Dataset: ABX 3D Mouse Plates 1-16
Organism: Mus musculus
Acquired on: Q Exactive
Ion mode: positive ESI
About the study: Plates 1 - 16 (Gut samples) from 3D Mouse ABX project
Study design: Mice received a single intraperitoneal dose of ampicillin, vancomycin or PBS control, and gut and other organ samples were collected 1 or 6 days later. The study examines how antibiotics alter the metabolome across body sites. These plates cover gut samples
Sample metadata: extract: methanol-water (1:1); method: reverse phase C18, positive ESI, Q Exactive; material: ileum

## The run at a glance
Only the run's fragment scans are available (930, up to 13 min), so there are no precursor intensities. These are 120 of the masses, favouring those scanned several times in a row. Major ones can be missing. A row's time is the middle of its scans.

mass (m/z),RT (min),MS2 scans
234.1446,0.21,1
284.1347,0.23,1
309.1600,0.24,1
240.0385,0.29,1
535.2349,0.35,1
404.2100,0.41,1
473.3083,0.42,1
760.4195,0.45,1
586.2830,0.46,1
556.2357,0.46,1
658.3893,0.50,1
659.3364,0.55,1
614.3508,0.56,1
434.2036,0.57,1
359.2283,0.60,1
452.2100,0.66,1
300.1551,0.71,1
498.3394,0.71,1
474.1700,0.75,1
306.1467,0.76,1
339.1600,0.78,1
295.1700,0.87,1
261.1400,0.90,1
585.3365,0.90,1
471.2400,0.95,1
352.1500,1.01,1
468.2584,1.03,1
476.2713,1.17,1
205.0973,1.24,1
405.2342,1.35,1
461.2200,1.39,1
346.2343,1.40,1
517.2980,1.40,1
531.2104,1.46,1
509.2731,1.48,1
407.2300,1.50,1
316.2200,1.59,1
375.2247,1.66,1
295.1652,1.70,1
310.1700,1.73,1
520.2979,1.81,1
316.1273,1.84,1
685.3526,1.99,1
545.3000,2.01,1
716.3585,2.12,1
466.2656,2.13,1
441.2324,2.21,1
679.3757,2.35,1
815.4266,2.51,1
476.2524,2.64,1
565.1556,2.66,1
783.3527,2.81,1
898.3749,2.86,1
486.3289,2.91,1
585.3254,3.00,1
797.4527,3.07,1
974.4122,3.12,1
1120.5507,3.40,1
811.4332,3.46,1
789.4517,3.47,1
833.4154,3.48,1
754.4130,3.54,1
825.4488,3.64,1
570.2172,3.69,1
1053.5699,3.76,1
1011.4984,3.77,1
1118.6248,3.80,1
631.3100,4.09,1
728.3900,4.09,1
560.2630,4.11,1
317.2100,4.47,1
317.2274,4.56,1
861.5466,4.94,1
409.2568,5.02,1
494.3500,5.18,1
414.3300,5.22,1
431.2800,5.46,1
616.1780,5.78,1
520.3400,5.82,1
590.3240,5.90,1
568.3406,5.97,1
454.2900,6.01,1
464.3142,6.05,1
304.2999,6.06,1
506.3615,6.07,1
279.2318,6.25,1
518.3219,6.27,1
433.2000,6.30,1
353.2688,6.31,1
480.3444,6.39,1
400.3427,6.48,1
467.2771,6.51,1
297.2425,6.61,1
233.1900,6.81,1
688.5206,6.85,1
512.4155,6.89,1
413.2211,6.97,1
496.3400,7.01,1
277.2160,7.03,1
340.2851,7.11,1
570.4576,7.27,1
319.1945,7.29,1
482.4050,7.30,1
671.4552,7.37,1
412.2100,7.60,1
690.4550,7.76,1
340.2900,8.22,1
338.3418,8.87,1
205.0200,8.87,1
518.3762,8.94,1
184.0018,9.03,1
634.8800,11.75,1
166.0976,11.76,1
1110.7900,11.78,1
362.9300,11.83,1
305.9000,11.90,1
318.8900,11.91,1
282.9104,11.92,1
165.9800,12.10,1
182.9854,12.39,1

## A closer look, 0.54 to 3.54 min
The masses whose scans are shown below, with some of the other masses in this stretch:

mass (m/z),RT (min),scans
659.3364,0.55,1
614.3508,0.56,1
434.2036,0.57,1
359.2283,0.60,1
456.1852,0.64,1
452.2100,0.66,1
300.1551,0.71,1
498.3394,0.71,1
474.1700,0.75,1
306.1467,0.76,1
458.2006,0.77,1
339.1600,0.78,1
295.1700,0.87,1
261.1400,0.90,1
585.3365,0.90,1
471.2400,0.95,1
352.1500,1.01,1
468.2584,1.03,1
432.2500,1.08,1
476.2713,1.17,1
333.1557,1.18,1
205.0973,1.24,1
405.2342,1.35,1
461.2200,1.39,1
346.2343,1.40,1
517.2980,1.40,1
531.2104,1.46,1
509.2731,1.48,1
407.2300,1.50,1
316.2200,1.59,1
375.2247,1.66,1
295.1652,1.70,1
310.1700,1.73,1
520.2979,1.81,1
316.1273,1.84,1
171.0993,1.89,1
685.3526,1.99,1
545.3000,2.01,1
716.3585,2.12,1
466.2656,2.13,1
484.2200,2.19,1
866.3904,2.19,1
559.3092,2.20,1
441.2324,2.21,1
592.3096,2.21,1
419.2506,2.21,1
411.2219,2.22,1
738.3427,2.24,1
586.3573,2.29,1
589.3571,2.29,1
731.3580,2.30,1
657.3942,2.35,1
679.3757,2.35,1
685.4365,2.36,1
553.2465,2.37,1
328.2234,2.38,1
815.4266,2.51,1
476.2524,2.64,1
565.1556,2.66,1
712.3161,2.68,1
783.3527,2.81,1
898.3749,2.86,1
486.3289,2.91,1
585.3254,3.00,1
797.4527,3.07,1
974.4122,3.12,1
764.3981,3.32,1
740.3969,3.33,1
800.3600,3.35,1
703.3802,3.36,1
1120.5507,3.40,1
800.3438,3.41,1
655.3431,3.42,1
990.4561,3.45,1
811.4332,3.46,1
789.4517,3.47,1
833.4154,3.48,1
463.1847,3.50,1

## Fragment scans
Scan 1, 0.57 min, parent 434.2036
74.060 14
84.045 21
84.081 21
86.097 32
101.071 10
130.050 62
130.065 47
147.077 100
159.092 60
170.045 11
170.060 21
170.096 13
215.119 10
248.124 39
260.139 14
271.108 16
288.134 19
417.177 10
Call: Likely CC(O)C(NC(=O)C(N)Cc1c[nH]c2ccccc12)C(=O)NC(CCC(N)=O)C(=O)O or a close isomer (C20H27N5O6, [M+H]+). Estimated probability 0.74. Class: Polypeptides.
Fragment ions: 74.060 C3H8NO+ | 84.045 C4H6NO+ | 84.081 C5H10N+ | 86.097 C5H12N+ | 101.071 C4H9N2O+ | 130.050 C5H8NO3+ | 130.065 C9H8N+ | 147.077 C5H11N2O3+ | 159.092 C10H11N2+ | 170.045 C7H8NO4+ | 170.060 C11H8NO+ | 170.096 C12H12N+ | 215.119 C13H15N2O+ | 248.124 C9H18N3O5+ (C11H10N2O lost) | 260.139 C14H18N3O2+ (C6H10N2O4 lost) | 271.108 C15H15N2O3+ (C5H13N3O3 lost) | 288.134 C15H18N3O3+ (C5H10N2O3 lost) | 417.177 C20H25N4O6+ (NH3 lost)

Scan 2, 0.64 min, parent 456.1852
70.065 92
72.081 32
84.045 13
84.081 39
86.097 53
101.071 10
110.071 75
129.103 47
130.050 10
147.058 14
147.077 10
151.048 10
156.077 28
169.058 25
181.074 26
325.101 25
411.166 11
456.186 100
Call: Comes out with scan 1, and the two masses fit one molecule, C20H27N5O6, as [M+H]+ there and [M+Na]+ here. Tentatively CC(O)C(NC(=O)C(N)Cc1c[nH]c2ccccc12)C(=O)NC(CCC(N)=O)C(=O)O or a related isomer (C20H27N5O6, [M+Na]+). Estimated probability 0.70. Class: Polypeptides. Another ion of the same compound would help confirm this.
Fragment ions: 70.065 C4H8N+ | 72.081 C4H10N+ | 84.045 C4H6NO+ | 84.081 C5H10N+ | 86.097 C5H12N+ | 101.071 C4H9N2O+ | 110.071 C5H8N3+ | 130.050 C5H8NO3+ | 147.077 C5H11N2O3+ | 151.048 C5H8N2NaO2+ | 156.077 C6H10N3O2+ | 169.058 C5H10N2NaO3+ | 181.074 C10H10N2Na+ | 325.101 C10H16N5NaO6+• | 411.166 C19H24N4NaO5+ (CH3NO lost) | 456.186 precursor

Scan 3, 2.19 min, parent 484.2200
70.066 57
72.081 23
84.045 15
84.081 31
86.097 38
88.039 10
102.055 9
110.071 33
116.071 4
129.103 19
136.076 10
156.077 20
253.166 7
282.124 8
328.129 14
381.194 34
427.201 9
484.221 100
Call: Small ions: 156.077 C6H10N3O2+, 136.076 C8H10NO+, 116.071 C5H10NO2+, 110.071 C5H8N3+, 102.055 C4H8NO2+, 88.039 C3H6NO2+, 86.097 C5H12N+, 84.081 C5H10N+, 84.045 C4H6NO+, 72.081 C4H10N+, 70.066 C4H8N+. Often a marker: 136.076 (tyrosine immonium), 110.071 (histidine immonium), 86.097 (leucine or isoleucine immonium); isomers are possible. No confident formula. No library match.

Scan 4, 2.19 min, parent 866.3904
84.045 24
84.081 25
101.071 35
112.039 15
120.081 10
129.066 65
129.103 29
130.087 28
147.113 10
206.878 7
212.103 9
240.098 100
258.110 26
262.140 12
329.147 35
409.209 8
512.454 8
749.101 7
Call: Ion formula probably C37H56N9O15+. Estimated probability 0.54.
Fragment ions: 84.045 C4H6NO+ | 84.081 C5H10N+ | 101.071 C4H9N2O+ | 112.039 C5H6NO2+ | 120.081 C8H10N+ | 129.066 C5H9N2O2+ | 130.087 C6H12NO2+ | 147.113 C6H15N2O2+ | 212.103 C9H14N3O3+ | 240.098 C10H14N3O4+ | 262.140 C10H20N3O5+
Candidates for C37H55N9O15 [M+H]+, with the chance of each: CC(=O)NC(CO)C(=O)NC(CCC(N)=O)C(=O)NC(C)C(=O)NC(CCC(=O)O)C(=O)NC(Cc1ccccc1)C(=O)NC(CC(=O)O)C(=O)NC(CCCCN)C(=O)O (in silico), p=11% | not listed, p=89%

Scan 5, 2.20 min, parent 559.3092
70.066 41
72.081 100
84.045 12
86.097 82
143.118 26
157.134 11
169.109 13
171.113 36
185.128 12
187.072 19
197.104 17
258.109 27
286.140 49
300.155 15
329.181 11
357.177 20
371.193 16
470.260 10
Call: Ion formula probably C24H43N6O9+. Estimated probability 0.69.
Fragment ions: 70.066 C4H8N+ | 72.081 C4H10N+ | 84.045 C4H6NO+ | 86.097 C5H12N+ | 143.118 C7H15N2O+ | 157.134 C8H17N2O+ | 169.109 C7H13N4O+ | 171.113 C8H15N2O2+ | 185.128 C9H17N2O2+ | 187.072 C7H11N2O4+ | 197.104 C8H13N4O2+ | 258.109 C10H16N3O5+ | 286.140 C12H20N3O5+ | 357.177 C15H25N4O6+ | 371.193 C16H27N4O6+ (C8H16N2O3 lost) | 470.260 C21H36N5O7+ (C3H7NO2 lost)

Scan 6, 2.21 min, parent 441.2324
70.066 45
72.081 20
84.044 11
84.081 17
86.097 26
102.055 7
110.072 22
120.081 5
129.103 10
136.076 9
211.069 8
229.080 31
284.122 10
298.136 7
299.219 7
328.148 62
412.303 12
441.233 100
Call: Ion formula probably C18H34N4NaO7+. Estimated probability 0.51.
Fragment ions: 70.066 C4H8N+ | 72.081 C4H10N+ | 84.044 C4H6NO+ | 84.081 C5H10N+ | 86.097 C5H12N+ | 102.055 C4H8NO2+ | 110.072 C5H8N3+ | 120.081 C8H10N+ | 136.076 C8H10NO+ | 211.069 C7H12N2NaO4+ | 229.080 C7H14N2NaO5+ | 284.122 C10H19N3NaO5+ (C8H15NO2 lost) | 299.219 C15H32NaO4+ (C3H2N4O3 lost) | 328.148 C12H23N3NaO6+ (C6H11NO lost) | 441.233 precursor

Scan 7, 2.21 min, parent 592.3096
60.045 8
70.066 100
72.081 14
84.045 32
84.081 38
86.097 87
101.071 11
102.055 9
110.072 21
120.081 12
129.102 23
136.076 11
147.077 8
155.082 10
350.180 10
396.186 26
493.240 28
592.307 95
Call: C25H43N7NaO8+; most likely C25H43N7O8 as [M+Na]+. No structure assigned. Estimated probability 0.82. Class: Polypeptides. Another ion of the same compound would help confirm this.
Fragment ions: 60.045 C2H6NO+ | 70.066 C4H8N+ | 72.081 C4H10N+ | 84.045 C4H6NO+ | 84.081 C5H10N+ | 86.097 C5H12N+ | 101.071 C4H9N2O+ | 102.055 C4H8NO2+ | 110.072 C5H8N3+ | 120.081 C8H10N+ | 136.076 C8H10NO+ | 147.077 C5H11N2O3+ | 155.082 C7H11N2O2+ | 396.186 C15H27N5NaO6+ (C10H16N2O2 lost) | 592.307 precursor

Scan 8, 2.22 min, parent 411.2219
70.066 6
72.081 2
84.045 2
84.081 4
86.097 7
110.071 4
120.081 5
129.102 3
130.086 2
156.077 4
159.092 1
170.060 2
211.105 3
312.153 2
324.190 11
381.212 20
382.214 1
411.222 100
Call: Ion formula probably C17H32N4NaO6+. Estimated probability 0.65.
Fragment ions: 70.066 C4H8N+ | 72.081 C4H10N+ | 84.045 C4H6NO+ | 84.081 C5H10N+ | 86.097 C5H12N+ | 110.071 C5H8N3+ | 120.081 C8H10N+ | 130.086 C6H12NO2+ | 156.077 C6H10N3O2+ | 159.092 C10H11N2+ | 170.060 C11H8NO+ | 211.105 C8H16N2NaO3+ | 312.153 C12H23N3NaO5+ (C5H9NO lost) | 324.190 C14H27N3NaO4+ (C3H5NO2 lost) | 381.212 C16H30N4NaO5+ (CH2O lost) | 411.222 precursor

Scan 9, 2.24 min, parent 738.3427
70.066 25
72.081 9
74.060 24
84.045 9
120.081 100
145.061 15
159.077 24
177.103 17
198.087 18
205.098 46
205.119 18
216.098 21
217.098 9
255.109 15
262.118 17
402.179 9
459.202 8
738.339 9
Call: Small ions: 159.077 C6H11N2O3+, 145.061 C5H9N2O3+, 120.081 C8H10N+, 84.045 C4H6NO+, 74.060 C3H8NO+, 72.081 C4H10N+, 70.066 C4H8N+. Often a marker: 120.081 (phenylalanine immonium), 70.066 (proline immonium); isomers are possible. Formula candidates: C39H52N3O9S+, score 0.08. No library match.

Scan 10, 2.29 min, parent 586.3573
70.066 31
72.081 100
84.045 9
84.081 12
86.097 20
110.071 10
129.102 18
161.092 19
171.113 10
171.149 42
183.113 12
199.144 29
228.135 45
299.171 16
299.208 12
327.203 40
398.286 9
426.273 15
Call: C26H48N7O8+; most likely C26H47N7O8 as [M+H]+. No structure assigned. Estimated probability 0.71.
Fragment ions: 70.066 C4H8N+ | 72.081 C4H10N+ | 84.045 C4H6NO+ | 84.081 C5H10N+ | 86.097 C5H12N+ | 110.071 C5H8N3+ | 161.092 C6H13N2O3+ | 171.113 C8H15N2O2+ | 171.149 C9H19N2O+ | 183.113 C9H15N2O2+ | 199.144 C10H19N2O2+ | 228.135 C10H18N3O3+ | 299.208 C14H27N4O3+ | 398.286 C17H40N3O7+ (C9H8N4O lost)

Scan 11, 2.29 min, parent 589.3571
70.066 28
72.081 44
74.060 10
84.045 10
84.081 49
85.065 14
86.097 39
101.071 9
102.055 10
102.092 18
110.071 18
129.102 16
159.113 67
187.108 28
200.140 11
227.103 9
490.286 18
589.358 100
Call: Small ions: 159.113 C7H15N2O2+, 110.071 C5H8N3+, 102.092 C5H12NO+, 102.055 C4H8NO2+, 101.071 C4H9N2O+, 86.097 C5H12N+, 85.065 C5H9O+, 84.081 C5H10N+, 84.045 C4H6NO+, 74.060 C3H8NO+, 72.081 C4H10N+, 70.066 C4H8N+. Often a marker: 110.071 (histidine immonium), 86.097 (leucine or isoleucine immonium), 84.081 (lysine or pipecolate immonium); isomers are possible. No confident formula. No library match.

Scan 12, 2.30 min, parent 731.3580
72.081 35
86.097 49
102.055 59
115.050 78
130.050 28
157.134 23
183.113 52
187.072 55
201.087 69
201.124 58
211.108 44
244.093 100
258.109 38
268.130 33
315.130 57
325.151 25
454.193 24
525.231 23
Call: C30H51N8O13+; most likely C30H50N8O13 as [M+H]+. No structure assigned. Estimated probability 0.84.
Fragment ions: 72.081 C4H10N+ | 86.097 C5H12N+ | 102.055 C4H8NO2+ | 115.050 C4H7N2O2+ | 130.050 C5H8NO3+ | 157.134 C8H17N2O+ | 183.113 C9H15N2O2+ | 187.072 C7H11N2O4+ | 201.087 C8H13N2O4+ | 201.124 C9H17N2O3+ | 211.108 C10H15N2O3+ | 244.093 C9H14N3O5+ | 258.109 C10H16N3O5+ | 268.130 C12H18N3O4+

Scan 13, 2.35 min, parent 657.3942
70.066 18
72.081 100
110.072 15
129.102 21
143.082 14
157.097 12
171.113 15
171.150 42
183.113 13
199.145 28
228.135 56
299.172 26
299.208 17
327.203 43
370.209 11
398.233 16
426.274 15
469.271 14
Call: Small ions: 171.150 C9H19N2O+, 171.113 C8H15N2O2+, 157.097 C7H13N2O2+, 143.082 C6H11N2O2+, 110.072 C5H8N3+, 72.081 C4H10N+, 70.066 C4H8N+. Often a marker: 110.072 (histidine immonium), 70.066 (proline immonium); isomers are possible. No confident formula. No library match.

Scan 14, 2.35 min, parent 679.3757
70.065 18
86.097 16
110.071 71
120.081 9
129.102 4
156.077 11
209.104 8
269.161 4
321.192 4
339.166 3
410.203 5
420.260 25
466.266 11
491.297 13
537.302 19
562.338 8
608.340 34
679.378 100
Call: Small ions: 120.081 C8H10N+, 110.071 C5H8N3+, 86.097 C5H12N+, 70.065 C4H8N+. Often a marker: 110.071 (histidine immonium), 86.097 (leucine or isoleucine immonium), 70.065 (proline immonium); isomers are possible. Formula candidates: C30H55N4O13+, score 0.09. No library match.

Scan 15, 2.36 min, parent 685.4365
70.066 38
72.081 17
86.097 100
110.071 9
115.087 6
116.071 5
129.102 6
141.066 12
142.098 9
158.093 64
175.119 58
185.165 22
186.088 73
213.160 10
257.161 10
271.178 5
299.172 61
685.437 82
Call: C30H57N10O8+; most likely C30H56N10O8 as [M+H]+. No structure assigned. Estimated probability 0.79.
Fragment ions: 70.066 C4H8N+ | 72.081 C4H10N+ | 86.097 C5H12N+ | 110.071 C5H8N3+ | 115.087 C5H11N2O+ | 116.071 C5H10NO2+ | 141.066 C6H9N2O2+ | 142.098 C6H12N3O+ | 158.093 C6H12N3O2+ | 175.119 C6H15N4O2+ | 185.165 C10H21N2O+ | 186.088 C7H12N3O3+ | 213.160 C11H21N2O2+ | 257.161 C11H21N4O3+ | 271.178 C12H23N4O3+ | 685.437 precursor

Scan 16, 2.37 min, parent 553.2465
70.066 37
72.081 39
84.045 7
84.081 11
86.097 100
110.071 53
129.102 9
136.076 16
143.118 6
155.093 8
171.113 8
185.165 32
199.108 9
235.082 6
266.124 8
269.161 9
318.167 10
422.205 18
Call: Small ions: 171.113 C8H15N2O2+, 155.093 C6H11N4O+, 143.118 C7H15N2O+, 136.076 C8H10NO+, 110.071 C5H8N3+, 86.097 C5H12N+, 84.081 C5H10N+, 84.045 C4H6NO+, 72.081 C4H10N+, 70.066 C4H8N+. Often a marker: 136.076 (tyrosine immonium), 110.071 (histidine immonium), 86.097 (leucine or isoleucine immonium); isomers are possible. Formula candidates: C20H37N6O12+, score 0.08. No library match.

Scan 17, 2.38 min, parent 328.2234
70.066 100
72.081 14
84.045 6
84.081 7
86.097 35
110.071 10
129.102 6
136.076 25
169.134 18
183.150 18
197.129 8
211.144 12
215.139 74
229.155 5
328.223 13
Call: Tentatively Ile-Pro-Val, CCC(C)C(N)C(=O)N1CCCC1C(=O)NC(C(=O)O)C(C)C or a related isomer (C16H29N3O4, [M+H]+). Estimated probability 0.52.
Fragment ions: 70.066 C4H8N+ | 72.081 C4H10N+ | 84.045 C4H6NO+ | 84.081 C5H10N+ | 86.097 C5H12N+ | 110.071 C5H8N3+ | 136.076 C8H10NO+ (C8H20N2O3 lost) | 169.134 C9H17N2O+ (C7H13NO3 lost) | 183.150 C10H19N2O+ (C6H11NO3 lost) | 197.129 C10H17N2O2+ (C6H13NO2 lost) | 211.144 C11H19N2O2+ (C5H11NO2 lost) | 215.139 C10H19N2O3+ (C6H11NO lost) | 229.155 C11H21N2O3+ (C5H9NO lost) | 328.223 precursor

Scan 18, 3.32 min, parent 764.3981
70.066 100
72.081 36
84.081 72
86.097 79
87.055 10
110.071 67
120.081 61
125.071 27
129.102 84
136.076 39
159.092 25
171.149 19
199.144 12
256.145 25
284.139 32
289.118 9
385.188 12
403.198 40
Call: Likely CC(C)C(N)C(=O)NC(C(=O)NC(Cc1ccc(O)cc1)C(=O)N1CCCC1C(=O)NC(Cc1c[nH]c2ccccc12)C(=O)NC(C(=O)O)C(C)O)C(C)C or a close isomer (C39H53N7O9, [M+H]+). This scan alone may not settle the call. Estimated probability 0.70.
Fragment ions: 70.066 C4H8N+ | 72.081 C4H10N+ | 84.081 C5H10N+ | 86.097 C5H12N+ | 87.055 C3H7N2O+ | 110.071 C5H8N3+ | 120.081 C8H10N+ | 125.071 C6H9N2O+ | 136.076 C8H10NO+ | 159.092 C10H11N2+ | 171.149 C9H19N2O+ | 199.144 C10H19N2O2+ | 256.145 C15H18N3O+ | 284.139 C16H18N3O2+ | 289.118 C15H17N2O4+ | 385.188 C20H25N4O4+

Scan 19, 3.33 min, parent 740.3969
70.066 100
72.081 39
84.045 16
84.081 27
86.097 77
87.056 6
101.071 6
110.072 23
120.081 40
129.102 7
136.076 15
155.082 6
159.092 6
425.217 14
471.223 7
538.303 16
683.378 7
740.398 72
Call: Ion formula probably C35H55N7NaO9+. Another ion of the same compound would help confirm this. Estimated probability 0.70.
Fragment ions: 70.066 C4H8N+ | 72.081 C4H10N+ | 84.045 C4H6NO+ | 84.081 C5H10N+ | 86.097 C5H12N+ | 87.056 C3H7N2O+ | 101.071 C4H9N2O+ | 110.072 C5H8N3+ | 120.081 C8H10N+ | 136.076 C8H10NO+ | 155.082 C7H11N2O2+ | 159.092 C10H11N2+ | 683.378 C35H51N6O8+ | 740.398 precursor

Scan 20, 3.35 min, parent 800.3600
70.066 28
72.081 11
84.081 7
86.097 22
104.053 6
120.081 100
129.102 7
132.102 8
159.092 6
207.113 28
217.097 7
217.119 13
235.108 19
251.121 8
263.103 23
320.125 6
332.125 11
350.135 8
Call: Small ions: 159.092 C10H11N2+, 132.102 C6H14NO2+, 120.081 C8H10N+, 86.097 C5H12N+, 84.081 C5H10N+, 72.081 C4H10N+, 70.066 C4H8N+. Often a marker: 120.081 (phenylalanine immonium), 86.097 (leucine or isoleucine immonium), 70.066 (proline immonium); isomers are possible. No confident formula. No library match.

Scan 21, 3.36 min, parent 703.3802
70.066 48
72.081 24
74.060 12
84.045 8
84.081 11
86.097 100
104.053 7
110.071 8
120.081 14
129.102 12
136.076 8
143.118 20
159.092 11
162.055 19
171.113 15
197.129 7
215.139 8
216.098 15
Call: Small ions: 159.092 C10H11N2+, 143.118 C7H15N2O+, 136.076 C8H10NO+, 120.081 C8H10N+, 110.071 C5H8N3+, 86.097 C5H12N+, 84.081 C5H10N+, 84.045 C4H6NO+, 74.060 C3H8NO+, 72.081 C4H10N+, 70.066 C4H8N+. Often a marker: 86.097 (leucine or isoleucine immonium), 70.066 (proline immonium); isomers are possible. No confident formula. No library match.

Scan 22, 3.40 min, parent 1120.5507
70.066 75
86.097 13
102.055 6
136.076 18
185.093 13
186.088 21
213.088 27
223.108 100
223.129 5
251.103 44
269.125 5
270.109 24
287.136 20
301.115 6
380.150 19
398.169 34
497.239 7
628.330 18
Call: Small ions: 136.076 C8H10NO+, 102.055 C4H8NO2+, 86.097 C5H12N+, 70.066 C4H8N+. Often a marker: 136.076 (tyrosine immonium), 70.066 (proline immonium); isomers are possible. No confident formula. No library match.

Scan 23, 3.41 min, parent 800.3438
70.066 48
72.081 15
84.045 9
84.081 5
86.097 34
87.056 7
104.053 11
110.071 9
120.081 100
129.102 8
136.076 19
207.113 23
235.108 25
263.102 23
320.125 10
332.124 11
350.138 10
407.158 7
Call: Ion formula probably C37H50N7O13+. Estimated probability 0.79.
Fragment ions: 70.066 C4H8N+ | 72.081 C4H10N+ | 84.045 C4H6NO+ | 84.081 C5H10N+ | 86.097 C5H12N+ | 87.056 C3H7N2O+ | 110.071 C5H8N3+ | 120.081 C8H10N+ | 136.076 C8H10NO+ | 207.113 C11H15N2O2+ | 235.108 C12H15N2O3+ | 263.102 C13H15N2O4+ | 332.124 C16H18N3O5+

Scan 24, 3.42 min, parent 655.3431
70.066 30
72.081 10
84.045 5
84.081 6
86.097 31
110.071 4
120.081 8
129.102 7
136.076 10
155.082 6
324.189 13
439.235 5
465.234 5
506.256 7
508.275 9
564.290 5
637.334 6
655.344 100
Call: C31H48N6NaO8+; most likely C31H48N6O8 as [M+Na]+. No structure assigned. Another ion of the same compound would help confirm this. Estimated probability 0.86.
Fragment ions: 70.066 C4H8N+ | 72.081 C4H10N+ | 84.045 C4H6NO+ | 84.081 C5H10N+ | 86.097 C5H12N+ | 110.071 C5H8N3+ | 120.081 C8H10N+ | 136.076 C8H10NO+ | 155.082 C7H11N2O2+ | 508.275 C22H39N5NaO7+ (C9H9NO lost) | 637.334 C31H46N6NaO7+ (H2O lost) | 655.344 precursor

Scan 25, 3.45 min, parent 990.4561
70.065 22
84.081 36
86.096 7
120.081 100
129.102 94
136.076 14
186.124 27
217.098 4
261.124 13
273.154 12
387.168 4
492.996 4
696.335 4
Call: Small ions: 136.076 C8H10NO+, 120.081 C8H10N+, 86.096 C5H12N+, 84.081 C5H10N+, 70.065 C4H8N+. Often a marker: 120.081 (phenylalanine immonium), 84.081 (lysine or pipecolate immonium), 70.065 (proline immonium); isomers are possible. No confident formula. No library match.

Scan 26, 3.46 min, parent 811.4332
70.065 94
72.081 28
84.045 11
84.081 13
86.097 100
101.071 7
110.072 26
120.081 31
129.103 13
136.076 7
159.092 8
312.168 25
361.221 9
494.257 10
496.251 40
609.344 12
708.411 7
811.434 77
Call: C38H60N8NaO10+; most likely C38H60N8O10 as [M+Na]+. No structure assigned. Estimated probability 0.90. Class: Polypeptides. Another ion of the same compound would help confirm this.
Fragment ions: 70.065 C4H8N+ | 72.081 C4H10N+ | 84.045 C4H6NO+ | 84.081 C5H10N+ | 86.097 C5H12N+ | 101.071 C4H9N2O+ | 110.072 C5H8N3+ | 120.081 C8H10N+ | 136.076 C8H10NO+ | 159.092 C10H11N2+ | 708.411 C37H54N7O7+ | 811.434 precursor

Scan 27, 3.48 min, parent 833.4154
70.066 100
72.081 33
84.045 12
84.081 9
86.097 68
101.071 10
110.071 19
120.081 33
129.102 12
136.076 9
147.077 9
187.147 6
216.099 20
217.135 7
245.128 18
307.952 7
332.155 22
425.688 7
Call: Appears at about the same time as scan 26, and the two masses fit one molecule, C38H60N8O10, as [M+Na]+ there and [M+2Na-H]+ here. Without that clue: Small ions: 147.077 C5H11N2O3+, 136.076 C8H10NO+, 120.081 C8H10N+, 110.071 C5H8N3+, 101.071 C4H9N2O+, 86.097 C5H12N+, 84.081 C5H10N+, 84.045 C4H6NO+, 72.081 C4H10N+, 70.066 C4H8N+. Often a marker: 120.081 (phenylalanine immonium), 110.071 (histidine immonium), 86.097 (leucine or isoleucine immonium); isomers are possible. No confident formula. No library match.

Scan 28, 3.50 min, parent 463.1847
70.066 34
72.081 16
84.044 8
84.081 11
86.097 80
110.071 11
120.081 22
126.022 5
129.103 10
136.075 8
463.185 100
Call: Tentatively Diferuloyl putrescine, COc1cc(C=CC(=O)NCCCCNC(=O)C=Cc2ccc(O)c(OC)c2)ccc1O (C24H28N2O6, [M+Na]+). Estimated probability 0.66. Class: Cinnamic acids and derivatives.
Fragment ions: 70.066 C4H8N+ | 72.081 C4H10N+ | 84.044 C4H6NO+ | 84.081 C5H10N+ | 86.097 C5H12N+ | 120.081 C8H10N+ | 136.075 C8H10NO+ | 463.185 precursor
Candidates for C24H28N2O6 [M+Na]+, with the chance of each: Diferuloyl putrescine, COc1cc(C=CC(=O)NCCCCNC(=O)C=Cc2ccc(O)c(OC)c2)ccc1O, p=66% | COc1ccc(C=CC(=O)NCCCCNC(=O)C=Cc2ccc(OC)c(O)c2)cc1O, p=5% | not listed, p=29%

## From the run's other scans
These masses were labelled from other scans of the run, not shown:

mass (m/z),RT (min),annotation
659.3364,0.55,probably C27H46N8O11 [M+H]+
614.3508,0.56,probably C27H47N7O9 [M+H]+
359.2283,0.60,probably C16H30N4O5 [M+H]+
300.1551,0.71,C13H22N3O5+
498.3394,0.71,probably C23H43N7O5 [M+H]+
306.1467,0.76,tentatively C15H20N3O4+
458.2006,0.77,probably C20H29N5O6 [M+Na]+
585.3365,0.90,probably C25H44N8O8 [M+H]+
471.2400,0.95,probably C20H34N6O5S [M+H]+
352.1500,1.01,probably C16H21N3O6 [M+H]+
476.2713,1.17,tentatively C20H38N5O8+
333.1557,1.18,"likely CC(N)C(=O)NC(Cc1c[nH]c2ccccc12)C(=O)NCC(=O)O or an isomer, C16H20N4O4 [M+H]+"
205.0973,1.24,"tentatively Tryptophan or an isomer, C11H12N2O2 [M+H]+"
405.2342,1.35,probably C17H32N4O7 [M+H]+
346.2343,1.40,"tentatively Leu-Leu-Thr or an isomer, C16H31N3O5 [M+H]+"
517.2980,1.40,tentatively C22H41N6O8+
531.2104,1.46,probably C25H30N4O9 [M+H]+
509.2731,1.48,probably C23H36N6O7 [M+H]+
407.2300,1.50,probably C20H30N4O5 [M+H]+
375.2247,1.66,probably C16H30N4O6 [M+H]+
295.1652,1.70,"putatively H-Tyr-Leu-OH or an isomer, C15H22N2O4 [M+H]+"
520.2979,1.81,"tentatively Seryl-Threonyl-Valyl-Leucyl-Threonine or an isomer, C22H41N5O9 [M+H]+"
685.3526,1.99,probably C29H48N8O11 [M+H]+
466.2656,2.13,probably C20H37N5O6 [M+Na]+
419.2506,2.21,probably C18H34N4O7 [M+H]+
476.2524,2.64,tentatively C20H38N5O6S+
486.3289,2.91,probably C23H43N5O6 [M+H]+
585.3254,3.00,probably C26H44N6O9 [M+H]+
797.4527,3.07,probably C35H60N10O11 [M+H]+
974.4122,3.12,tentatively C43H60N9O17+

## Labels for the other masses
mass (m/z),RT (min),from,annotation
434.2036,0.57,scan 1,"likely CC(O)C(NC(=O)C(N)Cc1c[nH]c2ccccc12)C(=O)NC(CCC(N)=O)C(=O)O or an isomer, C20H27N5O6 [M+H]+"
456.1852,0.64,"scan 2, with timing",probably [M+Na]+ of the molecule that gives 434.2036 (C20H27N5O6)
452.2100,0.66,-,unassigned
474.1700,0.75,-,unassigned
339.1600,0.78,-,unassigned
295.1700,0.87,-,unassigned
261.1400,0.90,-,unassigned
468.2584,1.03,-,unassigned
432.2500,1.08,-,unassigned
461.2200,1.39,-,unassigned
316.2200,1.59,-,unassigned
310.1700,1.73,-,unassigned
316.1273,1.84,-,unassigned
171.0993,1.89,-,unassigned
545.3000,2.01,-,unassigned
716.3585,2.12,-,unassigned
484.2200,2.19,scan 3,unassigned
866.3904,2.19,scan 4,tentatively C37H56N9O15+
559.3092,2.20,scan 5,tentatively C24H43N6O9+
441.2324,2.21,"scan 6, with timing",probably [M+Na]+ of the molecule that gives 419.2506 (C18H34N4O7)
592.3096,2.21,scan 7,probably C25H43N7O8 [M+Na]+
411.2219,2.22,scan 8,tentatively C17H32N4NaO6+
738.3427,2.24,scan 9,unassigned
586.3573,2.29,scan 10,probably C26H47N7O8 [M+H]+
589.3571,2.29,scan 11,unassigned
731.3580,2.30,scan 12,probably C30H50N8O13 [M+H]+
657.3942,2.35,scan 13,unassigned
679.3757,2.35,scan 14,unassigned
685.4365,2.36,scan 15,probably C30H56N10O8 [M+H]+
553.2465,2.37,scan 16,unassigned
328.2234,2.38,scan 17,"tentatively Ile-Pro-Val or an isomer, C16H29N3O4 [M+H]+"
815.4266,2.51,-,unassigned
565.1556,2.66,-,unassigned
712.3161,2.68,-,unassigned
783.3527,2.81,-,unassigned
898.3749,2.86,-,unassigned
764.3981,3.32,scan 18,"likely CC(C)C(N)C(=O)NC(C(=O)NC(Cc1ccc(O)cc1)C(=O)N1CCCC1C(=O)NC(Cc1c[nH]c2ccccc12)C(=O)NC(C(=O)O)C(C)O)C(C)C or an isomer, C39H53N7O9 [M+H]+"
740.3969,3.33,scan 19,tentatively C35H55N7NaO9+
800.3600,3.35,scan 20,unassigned
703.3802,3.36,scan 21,unassigned
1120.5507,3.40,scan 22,unassigned
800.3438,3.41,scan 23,tentatively C37H50N7O13+
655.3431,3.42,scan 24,probably C31H48N6O8 [M+Na]+
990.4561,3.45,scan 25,unassigned
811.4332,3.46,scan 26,probably C38H60N8O10 [M+Na]+
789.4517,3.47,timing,probably [M+H]+ of the molecule that gives 811.4332 (C38H60N8O10)
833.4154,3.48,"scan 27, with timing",probably [M+2Na-H]+ of the molecule that gives 811.4332 (C38H60N8O10)
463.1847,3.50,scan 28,"tentatively Diferuloyl putrescine, C24H28N2O6 [M+Na]+"

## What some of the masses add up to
- At 0.57 min, 2 masses probably come from one molecule, likely CC(O)C(NC(=O)C(N)Cc1c[nH]c2ccccc12)C(=O)NC(CCC(N)=O)C(=O)O or an isomer (C20H27N5O6): 434.2036 [M+H]+ and 456.1852 [M+Na]+.
- At 2.21 min, 2 masses probably come from one molecule, C18H34N4O7: 419.2506 [M+H]+ and 441.2324 [M+Na]+.
- At 3.46 min, 3 masses probably come from one molecule, C38H60N8O10: 811.4332 [M+Na]+, 789.4517 [M+H]+ and 833.4154 [M+2Na-H]+.